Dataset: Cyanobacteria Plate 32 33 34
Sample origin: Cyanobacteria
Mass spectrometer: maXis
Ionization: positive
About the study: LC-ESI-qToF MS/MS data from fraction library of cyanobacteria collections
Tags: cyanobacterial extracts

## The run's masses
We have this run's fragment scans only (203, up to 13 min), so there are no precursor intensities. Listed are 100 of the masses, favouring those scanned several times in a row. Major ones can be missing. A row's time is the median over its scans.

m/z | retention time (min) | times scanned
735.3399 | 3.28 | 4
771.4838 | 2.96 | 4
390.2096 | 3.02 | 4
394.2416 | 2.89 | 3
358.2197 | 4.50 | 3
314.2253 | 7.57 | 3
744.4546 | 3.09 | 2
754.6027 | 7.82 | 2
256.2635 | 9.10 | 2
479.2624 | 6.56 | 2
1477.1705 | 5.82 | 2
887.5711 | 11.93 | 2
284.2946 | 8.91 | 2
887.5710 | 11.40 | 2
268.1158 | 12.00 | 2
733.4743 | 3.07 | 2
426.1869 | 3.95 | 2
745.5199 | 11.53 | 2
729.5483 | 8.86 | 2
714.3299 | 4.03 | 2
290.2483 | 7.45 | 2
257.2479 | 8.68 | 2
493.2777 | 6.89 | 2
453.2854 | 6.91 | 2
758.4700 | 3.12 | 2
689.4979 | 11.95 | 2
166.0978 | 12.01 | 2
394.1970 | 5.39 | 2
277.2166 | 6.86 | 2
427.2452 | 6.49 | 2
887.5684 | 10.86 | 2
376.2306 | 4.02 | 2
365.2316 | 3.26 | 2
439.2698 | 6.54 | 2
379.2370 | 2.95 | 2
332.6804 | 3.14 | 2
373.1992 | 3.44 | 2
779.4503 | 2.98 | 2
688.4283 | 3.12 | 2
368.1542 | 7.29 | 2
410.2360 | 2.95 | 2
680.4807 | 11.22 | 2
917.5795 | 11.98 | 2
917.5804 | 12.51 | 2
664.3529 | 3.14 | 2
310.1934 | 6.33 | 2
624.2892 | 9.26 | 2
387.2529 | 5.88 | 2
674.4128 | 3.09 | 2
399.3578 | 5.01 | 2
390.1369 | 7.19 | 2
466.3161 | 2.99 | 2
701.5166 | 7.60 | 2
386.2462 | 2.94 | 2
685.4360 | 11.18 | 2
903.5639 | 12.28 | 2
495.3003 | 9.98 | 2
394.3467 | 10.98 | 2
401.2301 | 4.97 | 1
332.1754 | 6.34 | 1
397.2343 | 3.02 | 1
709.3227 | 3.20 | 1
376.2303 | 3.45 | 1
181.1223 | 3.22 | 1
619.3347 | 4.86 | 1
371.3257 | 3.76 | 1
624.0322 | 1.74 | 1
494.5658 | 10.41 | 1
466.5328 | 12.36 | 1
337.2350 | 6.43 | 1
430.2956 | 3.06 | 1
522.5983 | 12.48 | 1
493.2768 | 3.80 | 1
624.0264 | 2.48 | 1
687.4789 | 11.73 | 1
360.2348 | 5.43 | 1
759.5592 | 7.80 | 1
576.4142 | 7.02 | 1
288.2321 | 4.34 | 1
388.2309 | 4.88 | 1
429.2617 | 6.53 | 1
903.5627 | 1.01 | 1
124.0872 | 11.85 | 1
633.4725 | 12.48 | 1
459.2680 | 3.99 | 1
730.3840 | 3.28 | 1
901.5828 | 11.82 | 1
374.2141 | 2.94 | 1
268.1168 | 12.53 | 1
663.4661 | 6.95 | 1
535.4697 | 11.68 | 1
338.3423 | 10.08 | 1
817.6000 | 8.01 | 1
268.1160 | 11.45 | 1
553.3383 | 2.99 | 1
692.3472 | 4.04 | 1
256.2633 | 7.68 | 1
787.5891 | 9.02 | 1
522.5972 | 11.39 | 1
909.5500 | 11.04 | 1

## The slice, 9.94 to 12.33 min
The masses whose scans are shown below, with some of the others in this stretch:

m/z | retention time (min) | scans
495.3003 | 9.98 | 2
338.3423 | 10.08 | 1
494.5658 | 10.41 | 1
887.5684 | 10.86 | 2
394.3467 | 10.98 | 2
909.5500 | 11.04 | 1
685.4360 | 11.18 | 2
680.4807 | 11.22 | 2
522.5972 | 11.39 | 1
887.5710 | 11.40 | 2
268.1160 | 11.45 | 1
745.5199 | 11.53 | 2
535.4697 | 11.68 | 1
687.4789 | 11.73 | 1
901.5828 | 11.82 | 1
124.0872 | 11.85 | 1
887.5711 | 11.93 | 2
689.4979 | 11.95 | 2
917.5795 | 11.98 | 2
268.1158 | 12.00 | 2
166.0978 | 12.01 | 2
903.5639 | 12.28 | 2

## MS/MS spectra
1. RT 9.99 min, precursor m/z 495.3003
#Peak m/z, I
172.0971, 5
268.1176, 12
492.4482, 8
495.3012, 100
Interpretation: Best ion formula, uncertain: C33H39N2O2+. A better scan would help confirm this.

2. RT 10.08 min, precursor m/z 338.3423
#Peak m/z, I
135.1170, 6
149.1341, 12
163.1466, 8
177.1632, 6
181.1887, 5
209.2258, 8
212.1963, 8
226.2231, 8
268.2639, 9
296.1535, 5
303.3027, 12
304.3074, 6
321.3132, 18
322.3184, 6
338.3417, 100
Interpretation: Likely the lipid FA 22:1 amide (C22H43NO, [M+H]+).

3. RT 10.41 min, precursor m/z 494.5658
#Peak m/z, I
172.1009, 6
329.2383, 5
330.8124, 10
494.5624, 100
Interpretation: Best ion formula, uncertain: C34H72N+.

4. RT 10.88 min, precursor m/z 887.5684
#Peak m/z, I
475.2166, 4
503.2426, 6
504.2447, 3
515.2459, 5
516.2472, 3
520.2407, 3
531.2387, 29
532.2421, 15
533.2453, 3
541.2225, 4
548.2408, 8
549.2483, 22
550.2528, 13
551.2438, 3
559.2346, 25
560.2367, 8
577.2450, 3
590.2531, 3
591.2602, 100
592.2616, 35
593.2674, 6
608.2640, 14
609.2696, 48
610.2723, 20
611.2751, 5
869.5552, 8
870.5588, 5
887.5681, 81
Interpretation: Best ion formula, uncertain: C55H75N4O6+. A better scan would help confirm this. Estimated probability 0.76.
Chance of each structure for C55H74N4O6 [M+H]+:
- Bacteriochlorophyll B, CC=C1c2cc3[nH]c4c(c3C)C(=O)C(C(=O)OC)c4c3nc(cc4[nH]c(cc(n2)C1C)c(C(C)=O)c4C)C(C)C3CCC(=O)OCC=C(C)CCCC(C)CCCC(C)CCCC(C)C, p=17%
- C=Cc1c2[nH]c(c1C)C=C1NC(=C3c4[nH]c(c(C)c4C(=O)C3C(=O)OC)C=c3[nH]c(c(C=O)c3CC)=C2)C(CCC(=O)OCC=C(C)CCCC(C)CCCC(C)CCCC(C)C)C1C, p=3%
- not listed, p=80%
Fragment ions:
- 887.5681 = precursor
- 869.5552 = C55H73N4O5+ (H2O lost)
- 609.2696 = C35H37N4O6+
- 608.2640 = C35H36N4O6+•
- 591.2602 = C35H35N4O5+
- 559.2346 = C34H31N4O4+
- 549.2483 = C33H33N4O4+
- 548.2408 = C35H34NO5+
- 532.2421 = C30H34N3O6+
- 531.2387 = C33H31N4O3+

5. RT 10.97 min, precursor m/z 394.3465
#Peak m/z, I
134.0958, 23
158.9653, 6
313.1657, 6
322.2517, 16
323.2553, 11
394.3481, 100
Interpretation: C28H44N+; most likely C28H43N as [M+H]+. No structure assigned. Estimated probability 0.89.
Fragment ions:
- 394.3481 = precursor
- 322.2517 = C23H32N+ (C5H12 lost)
- 134.0958 = C9H12N+

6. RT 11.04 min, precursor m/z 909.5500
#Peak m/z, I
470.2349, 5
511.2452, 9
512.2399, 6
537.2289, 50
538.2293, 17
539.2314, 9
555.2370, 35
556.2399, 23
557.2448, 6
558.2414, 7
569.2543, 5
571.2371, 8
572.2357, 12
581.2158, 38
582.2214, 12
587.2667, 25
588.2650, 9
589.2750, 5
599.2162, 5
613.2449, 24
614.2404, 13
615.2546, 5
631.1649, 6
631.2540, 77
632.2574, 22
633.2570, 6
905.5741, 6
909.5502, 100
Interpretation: Best ion formula, uncertain: C55H74N4NaO6+. Estimated probability 0.58.
Fragment ions:
- 909.5502 = precursor
- 615.2546 = C35H36N4NaO5+
- 614.2404 = C36H35N2NaO6+•
- 613.2449 = C35H34N4NaO5+
- 599.2162 = C35H32N2NaO6+
- 587.2667 = C36H35N4O4+
- 581.2158 = C34H30N4NaO4+
- 572.2357 = C33H33N4NaO4+•
- 571.2371 = C35H31N4O4+
- 556.2399 = C30H35N3NaO6+

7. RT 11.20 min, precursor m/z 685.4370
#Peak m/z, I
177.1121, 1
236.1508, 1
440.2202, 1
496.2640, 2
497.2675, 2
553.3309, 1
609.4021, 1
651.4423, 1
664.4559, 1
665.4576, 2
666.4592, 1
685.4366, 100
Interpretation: Best ion formula, uncertain: C42H63NaO4P+. This ion alone may not settle the call.

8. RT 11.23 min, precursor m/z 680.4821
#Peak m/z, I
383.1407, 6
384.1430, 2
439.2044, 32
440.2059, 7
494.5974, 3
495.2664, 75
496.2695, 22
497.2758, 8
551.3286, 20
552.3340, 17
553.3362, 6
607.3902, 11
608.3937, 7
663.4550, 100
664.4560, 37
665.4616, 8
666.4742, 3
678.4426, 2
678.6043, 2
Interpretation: [M+NH4]+ of C42H63O4P, probably Tris(2,4-di-tert-butylphenyl)phosphate, CC(C)(C)c1ccc(OP(=O)(Oc2ccc(C(C)(C)C)cc2C(C)(C)C)Oc2ccc(C(C)(C)C)cc2C(C)(C)C)c(C(C)(C)C)c1. Estimated probability 0.79.
Chance of each structure for C42H63O4P [M+NH4]+:
- Tris(2,4-di-tert-butylphenyl)phosphate, CC(C)(C)c1ccc(OP(=O)(Oc2ccc(C(C)(C)C)cc2C(C)(C)C)Oc2ccc(C(C)(C)C)cc2C(C)(C)C)c(C(C)(C)C)c1, p=79%
- not listed, p=21%
Fragment ions:
- 663.4550 = C42H64O4P+ (NH3 lost)
- 607.3902 = C38H56O4P+ (C4H11N lost)
- 552.3340 = C34H49O4P+•
- 551.3286 = C34H48O4P+
- 495.2664 = C30H40O4P+
- 439.2044 = C26H32O4P+
- 383.1407 = C22H24O4P+

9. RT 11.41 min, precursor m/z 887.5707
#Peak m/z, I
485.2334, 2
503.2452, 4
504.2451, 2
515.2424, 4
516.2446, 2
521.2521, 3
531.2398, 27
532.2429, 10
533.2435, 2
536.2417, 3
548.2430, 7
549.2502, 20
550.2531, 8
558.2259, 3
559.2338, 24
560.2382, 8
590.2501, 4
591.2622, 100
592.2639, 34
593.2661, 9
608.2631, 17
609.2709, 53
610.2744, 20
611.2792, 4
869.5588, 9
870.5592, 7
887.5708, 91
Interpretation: Best ion formula, uncertain: C55H75N4O6+. A better scan would help confirm this. Estimated probability 0.78.
Chance of each structure for C55H74N4O6 [M+H]+:
- Bacteriochlorophyll B, CC=C1c2cc3[nH]c4c(c3C)C(=O)C(C(=O)OC)c4c3nc(cc4[nH]c(cc(n2)C1C)c(C(C)=O)c4C)C(C)C3CCC(=O)OCC=C(C)CCCC(C)CCCC(C)CCCC(C)C, p=13%
- C=Cc1c(=CO)c2cc3nc(c4c5nc(cc6[nH]c(cc1[nH]2)c(C)c6CC)=C(C)C5=C(O)C4C(=O)OC)C(CCC(=O)OCC=C(C)CCCC(C)CCCC(C)CCCC(C)C)C3C, p=4%
- C=Cc1c2[nH]c(c1C)C=C1NC(=C3c4[nH]c(c(C)c4C(=O)C3C(=O)OC)C=c3[nH]c(c(C=O)c3CC)=C2)C(CCC(=O)OCC=C(C)CCCC(C)CCCC(C)CCCC(C)C)C1C, p=3%
- not listed, p=80%
Fragment ions:
- 887.5708 = precursor
- 869.5588 = C55H73N4O5+ (H2O lost)
- 609.2709 = C35H37N4O6+
- 608.2631 = C35H36N4O6+•
- 591.2622 = C35H35N4O5+
- 590.2501 = C37H36NO6+
- 559.2338 = C34H31N4O4+
- 549.2502 = C33H33N4O4+
- 548.2430 = C35H34NO5+
- 531.2398 = C33H31N4O3+

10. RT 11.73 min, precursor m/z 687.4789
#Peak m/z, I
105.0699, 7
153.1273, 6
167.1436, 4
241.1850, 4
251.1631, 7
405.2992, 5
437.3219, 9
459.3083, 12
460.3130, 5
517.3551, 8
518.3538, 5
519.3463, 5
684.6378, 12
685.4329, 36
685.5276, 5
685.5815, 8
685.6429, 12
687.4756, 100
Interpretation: Fragments with one fitting formula: 167.1436 C11H19O+, 105.0699 C8H9+.

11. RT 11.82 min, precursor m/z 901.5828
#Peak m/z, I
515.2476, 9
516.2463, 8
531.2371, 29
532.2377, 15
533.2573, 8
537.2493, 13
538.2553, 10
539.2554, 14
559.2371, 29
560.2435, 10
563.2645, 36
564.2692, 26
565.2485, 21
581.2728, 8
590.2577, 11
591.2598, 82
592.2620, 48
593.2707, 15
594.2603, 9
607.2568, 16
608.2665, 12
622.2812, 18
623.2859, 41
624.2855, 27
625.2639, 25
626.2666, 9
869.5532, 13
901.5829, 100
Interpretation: Best ion formula, uncertain: C56H77N4O6+. A better scan would help confirm this. Estimated probability 0.72.
Chance of each structure for C56H76N4O6 [M+H]+:
- C=CC1=C(C)C2=NC1=CC1=NC(=CC3=C(C)C4=C(O)C(OC)(C(=O)OC)C(=C5NC(=C2)C(C)C5CCC(=O)OCC=C(C)CCCC(C)CCCC(C)CCCC(C)C)C4=N3)C(CC)=C1C, p=12%
- not listed, p=88%
Fragment ions:
- 901.5829 = precursor
- 869.5532 = C55H73N4O5+ (CH4O lost)
- 623.2859 = C36H39N4O6+
- 622.2812 = C36H38N4O6+•
- 608.2665 = C35H36N4O6+•
- 607.2568 = C35H35N4O6+
- 594.2603 = C35H36N3O6+
- 591.2598 = C35H35N4O5+
- 581.2728 = C34H37N4O5+
- 565.2485 = C35H35NO6+•
- 564.2692 = C34H36N4O4+•
- 563.2645 = C34H35N4O4+
- 560.2435 = C36H34NO5+
- 559.2371 = C34H31N4O4+
- 538.2553 = C34H36NO5+
- 537.2493 = C32H33N4O4+
- 533.2573 = C33H33N4O3+
- 532.2377 = C34H32N2O4+•
- 531.2371 = C33H31N4O3+
- 516.2463 = C30H34N3O5+
- 515.2476 = C35H33NO3+•

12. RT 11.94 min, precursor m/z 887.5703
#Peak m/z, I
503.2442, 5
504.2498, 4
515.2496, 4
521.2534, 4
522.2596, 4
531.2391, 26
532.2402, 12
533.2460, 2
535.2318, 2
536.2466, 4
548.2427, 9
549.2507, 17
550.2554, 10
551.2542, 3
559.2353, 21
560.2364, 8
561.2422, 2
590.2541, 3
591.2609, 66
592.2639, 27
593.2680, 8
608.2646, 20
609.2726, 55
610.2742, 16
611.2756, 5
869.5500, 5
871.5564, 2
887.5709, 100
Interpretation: Best ion formula, uncertain: C55H75N4O6+. A better scan would help confirm this. Estimated probability 0.76.
Chance of each structure for C55H74N4O6 [M+H]+:
- Bacteriochlorophyll B, CC=C1c2cc3[nH]c4c(c3C)C(=O)C(C(=O)OC)c4c3nc(cc4[nH]c(cc(n2)C1C)c(C(C)=O)c4C)C(C)C3CCC(=O)OCC=C(C)CCCC(C)CCCC(C)CCCC(C)C, p=15%
- C=Cc1c2[nH]c(c1C)C=C1NC(=C3c4[nH]c(c(C)c4C(=O)C3C(=O)OC)C=c3[nH]c(c(C=O)c3CC)=C2)C(CCC(=O)OCC=C(C)CCCC(C)CCCC(C)CCCC(C)C)C1C, p=5%
- C=Cc1c(=CO)c2cc3nc(c4c5nc(cc6[nH]c(cc1[nH]2)c(C)c6CC)=C(C)C5=C(O)C4C(=O)OC)C(CCC(=O)OCC=C(C)CCCC(C)CCCC(C)CCCC(C)C)C3C, p=3%
- not listed, p=77%
Fragment ions:
- 887.5709 = precursor
- 609.2726 = C35H37N4O6+
- 608.2646 = C35H36N4O6+•
- 591.2609 = C35H35N4O5+
- 590.2541 = C37H36NO6+
- 559.2353 = C34H31N4O4+
- 550.2554 = C35H36NO5+
- 549.2507 = C33H33N4O4+
- 548.2427 = C35H34NO5+
- 531.2391 = C33H31N4O3+
- 522.2596 = C29H36N3O6+
- 521.2534 = C32H33N4O3+

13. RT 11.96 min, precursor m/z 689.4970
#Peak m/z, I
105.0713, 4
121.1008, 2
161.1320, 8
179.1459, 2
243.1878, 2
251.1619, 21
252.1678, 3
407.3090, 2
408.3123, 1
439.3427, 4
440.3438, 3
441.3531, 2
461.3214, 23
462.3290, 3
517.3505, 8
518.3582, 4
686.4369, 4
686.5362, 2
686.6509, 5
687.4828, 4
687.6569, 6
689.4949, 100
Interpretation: C39H70NaO8+; most likely C39H70O8 as [M+Na]+. No structure assigned. Estimated probability 0.84.
Fragment ions:
- 689.4949 = precursor
- 518.3582 = C29H51NaO6+•
- 517.3505 = C29H50NaO6+
- 461.3214 = C26H46NaO5+
- 441.3531 = C24H50NaO5+
- 439.3427 = C26H47O5+
- 251.1619 = C13H24NaO3+
- 161.1320 = C12H17+
- 121.1008 = C9H13+

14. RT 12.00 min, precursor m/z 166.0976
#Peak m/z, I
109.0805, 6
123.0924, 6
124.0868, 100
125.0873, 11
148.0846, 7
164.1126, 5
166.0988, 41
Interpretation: C8H12N3O+; most likely C8H11N3O as [M+H]+. No structure assigned. Estimated probability 0.87.
Chance of each structure for C8H11N3O [M+H]+:
- N-(2,5-dimethylpyrimidin-4-yl)acetamide, CC(=O)Nc1nc(C)ncc1C (in silico), p=9%
- CC(=O)Nc1cnc(C)nc1C (in silico), p=4%
- CC(=O)Nc1nc(C)cnc1C (in silico), p=4%
- not listed, p=83%
Fragment ions:
- 166.0988 = precursor
- 124.0868 = C6H10N3+ (C2H2O lost)
- 123.0924 = C7H11N2+ (HNCO lost)

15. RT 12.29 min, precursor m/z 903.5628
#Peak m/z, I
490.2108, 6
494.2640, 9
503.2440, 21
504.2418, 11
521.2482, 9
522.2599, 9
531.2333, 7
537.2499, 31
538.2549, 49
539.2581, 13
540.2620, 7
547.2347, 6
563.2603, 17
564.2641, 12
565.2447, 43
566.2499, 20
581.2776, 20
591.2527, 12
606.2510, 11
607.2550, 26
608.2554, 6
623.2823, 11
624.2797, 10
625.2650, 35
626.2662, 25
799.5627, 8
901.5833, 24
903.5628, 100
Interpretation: [M+H]+ of C55H74N4O7; a weak lead is C=Cc1c(C)c2cc3nc(c4c5nc(cc6[nH]c(cc1[nH]2)c(C)c6CC)C(C)=C5C(=O)OC4(O)C(=O)OC)C(CCC(=O)OCC=C(C)CCCC(C)CCCC(C)CCCC(C)C)C3C or something close to it. Estimated probability 0.50. Class: Tetrapyrroles and derivatives.
Fragment ions:
- 903.5628 = precursor
- 625.2650 = C35H37N4O7+
- 624.2797 = C37H40N2O7+•
- 623.2823 = C36H39N4O6+
- 607.2550 = C35H35N4O6+
- 606.2510 = C37H36NO7+
- 591.2527 = C36H35N2O6+
- 581.2776 = C34H37N4O5+
- 565.2447 = C33H33N4O5+
- 564.2641 = C35H36N2O5+•
- 563.2603 = C31H37N3O7+•
- 547.2347 = C33H31N4O4+
- 537.2499 = C32H33N4O4+
- 531.2333 = C30H33N3O6+•
- 522.2599 = C29H36N3O6+
- 521.2482 = C29H35N3O6+•
- 504.2418 = C33H32N2O3+•
- 494.2640 = C28H36N3O5+
- 490.2108 = C31H28N3O3+

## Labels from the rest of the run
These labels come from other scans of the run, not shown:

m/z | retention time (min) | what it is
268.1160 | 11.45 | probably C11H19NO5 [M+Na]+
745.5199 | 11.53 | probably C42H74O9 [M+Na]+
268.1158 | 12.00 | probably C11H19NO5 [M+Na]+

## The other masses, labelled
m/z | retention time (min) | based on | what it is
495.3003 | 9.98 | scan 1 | tentatively C33H39N2O2+
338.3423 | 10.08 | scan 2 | likely FA 22:1 amide, C22H43NO [M+H]+, usually a lab contaminant
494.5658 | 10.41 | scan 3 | tentatively C34H72N+
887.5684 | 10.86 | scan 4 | tentatively C55H75N4O6+
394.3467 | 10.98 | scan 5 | probably C28H43N [M+H]+
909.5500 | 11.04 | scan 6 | tentatively C55H74N4NaO6+
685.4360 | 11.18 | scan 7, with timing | probably [M+Na]+ of the molecule that gives 680.4807 (likely Tris(2,4-di-tert-butylphenyl)phosphate), usually a lab contaminant
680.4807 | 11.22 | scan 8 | likely Tris(2,4-di-tert-butylphenyl)phosphate, C42H63O4P [M+NH4]+, usually a lab contaminant
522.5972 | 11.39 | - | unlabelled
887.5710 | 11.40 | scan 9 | tentatively C55H75N4O6+
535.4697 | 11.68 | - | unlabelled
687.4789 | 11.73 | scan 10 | unlabelled
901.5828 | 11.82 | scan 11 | tentatively C56H77N4O6+
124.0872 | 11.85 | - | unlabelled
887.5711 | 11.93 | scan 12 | tentatively C55H75N4O6+
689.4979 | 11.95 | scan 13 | probably C39H70O8 [M+Na]+
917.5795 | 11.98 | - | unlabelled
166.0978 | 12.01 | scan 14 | probably C8H11N3O [M+H]+
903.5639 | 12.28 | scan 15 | tentatively C=Cc1c(C)c2cc3nc(c4c5nc(cc6[nH]c(cc1[nH]2)c(C)c6CC)C(C)=C5C(=O)OC4(O)C(=O)OC)C(CCC(=O)OCC=C(C)CCCC(C)CCCC(C)CCCC(C)C)C3C or an isomer, C55H74N4O7 [M+H]+

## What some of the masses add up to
- At 11.22 min, 2 masses probably come from one molecule, likely Tris(2,4-di-tert-butylphenyl)phosphate (C42H63O4P), usually a lab contaminant: 680.4807 [M+NH4]+ and 685.4360 [M+Na]+.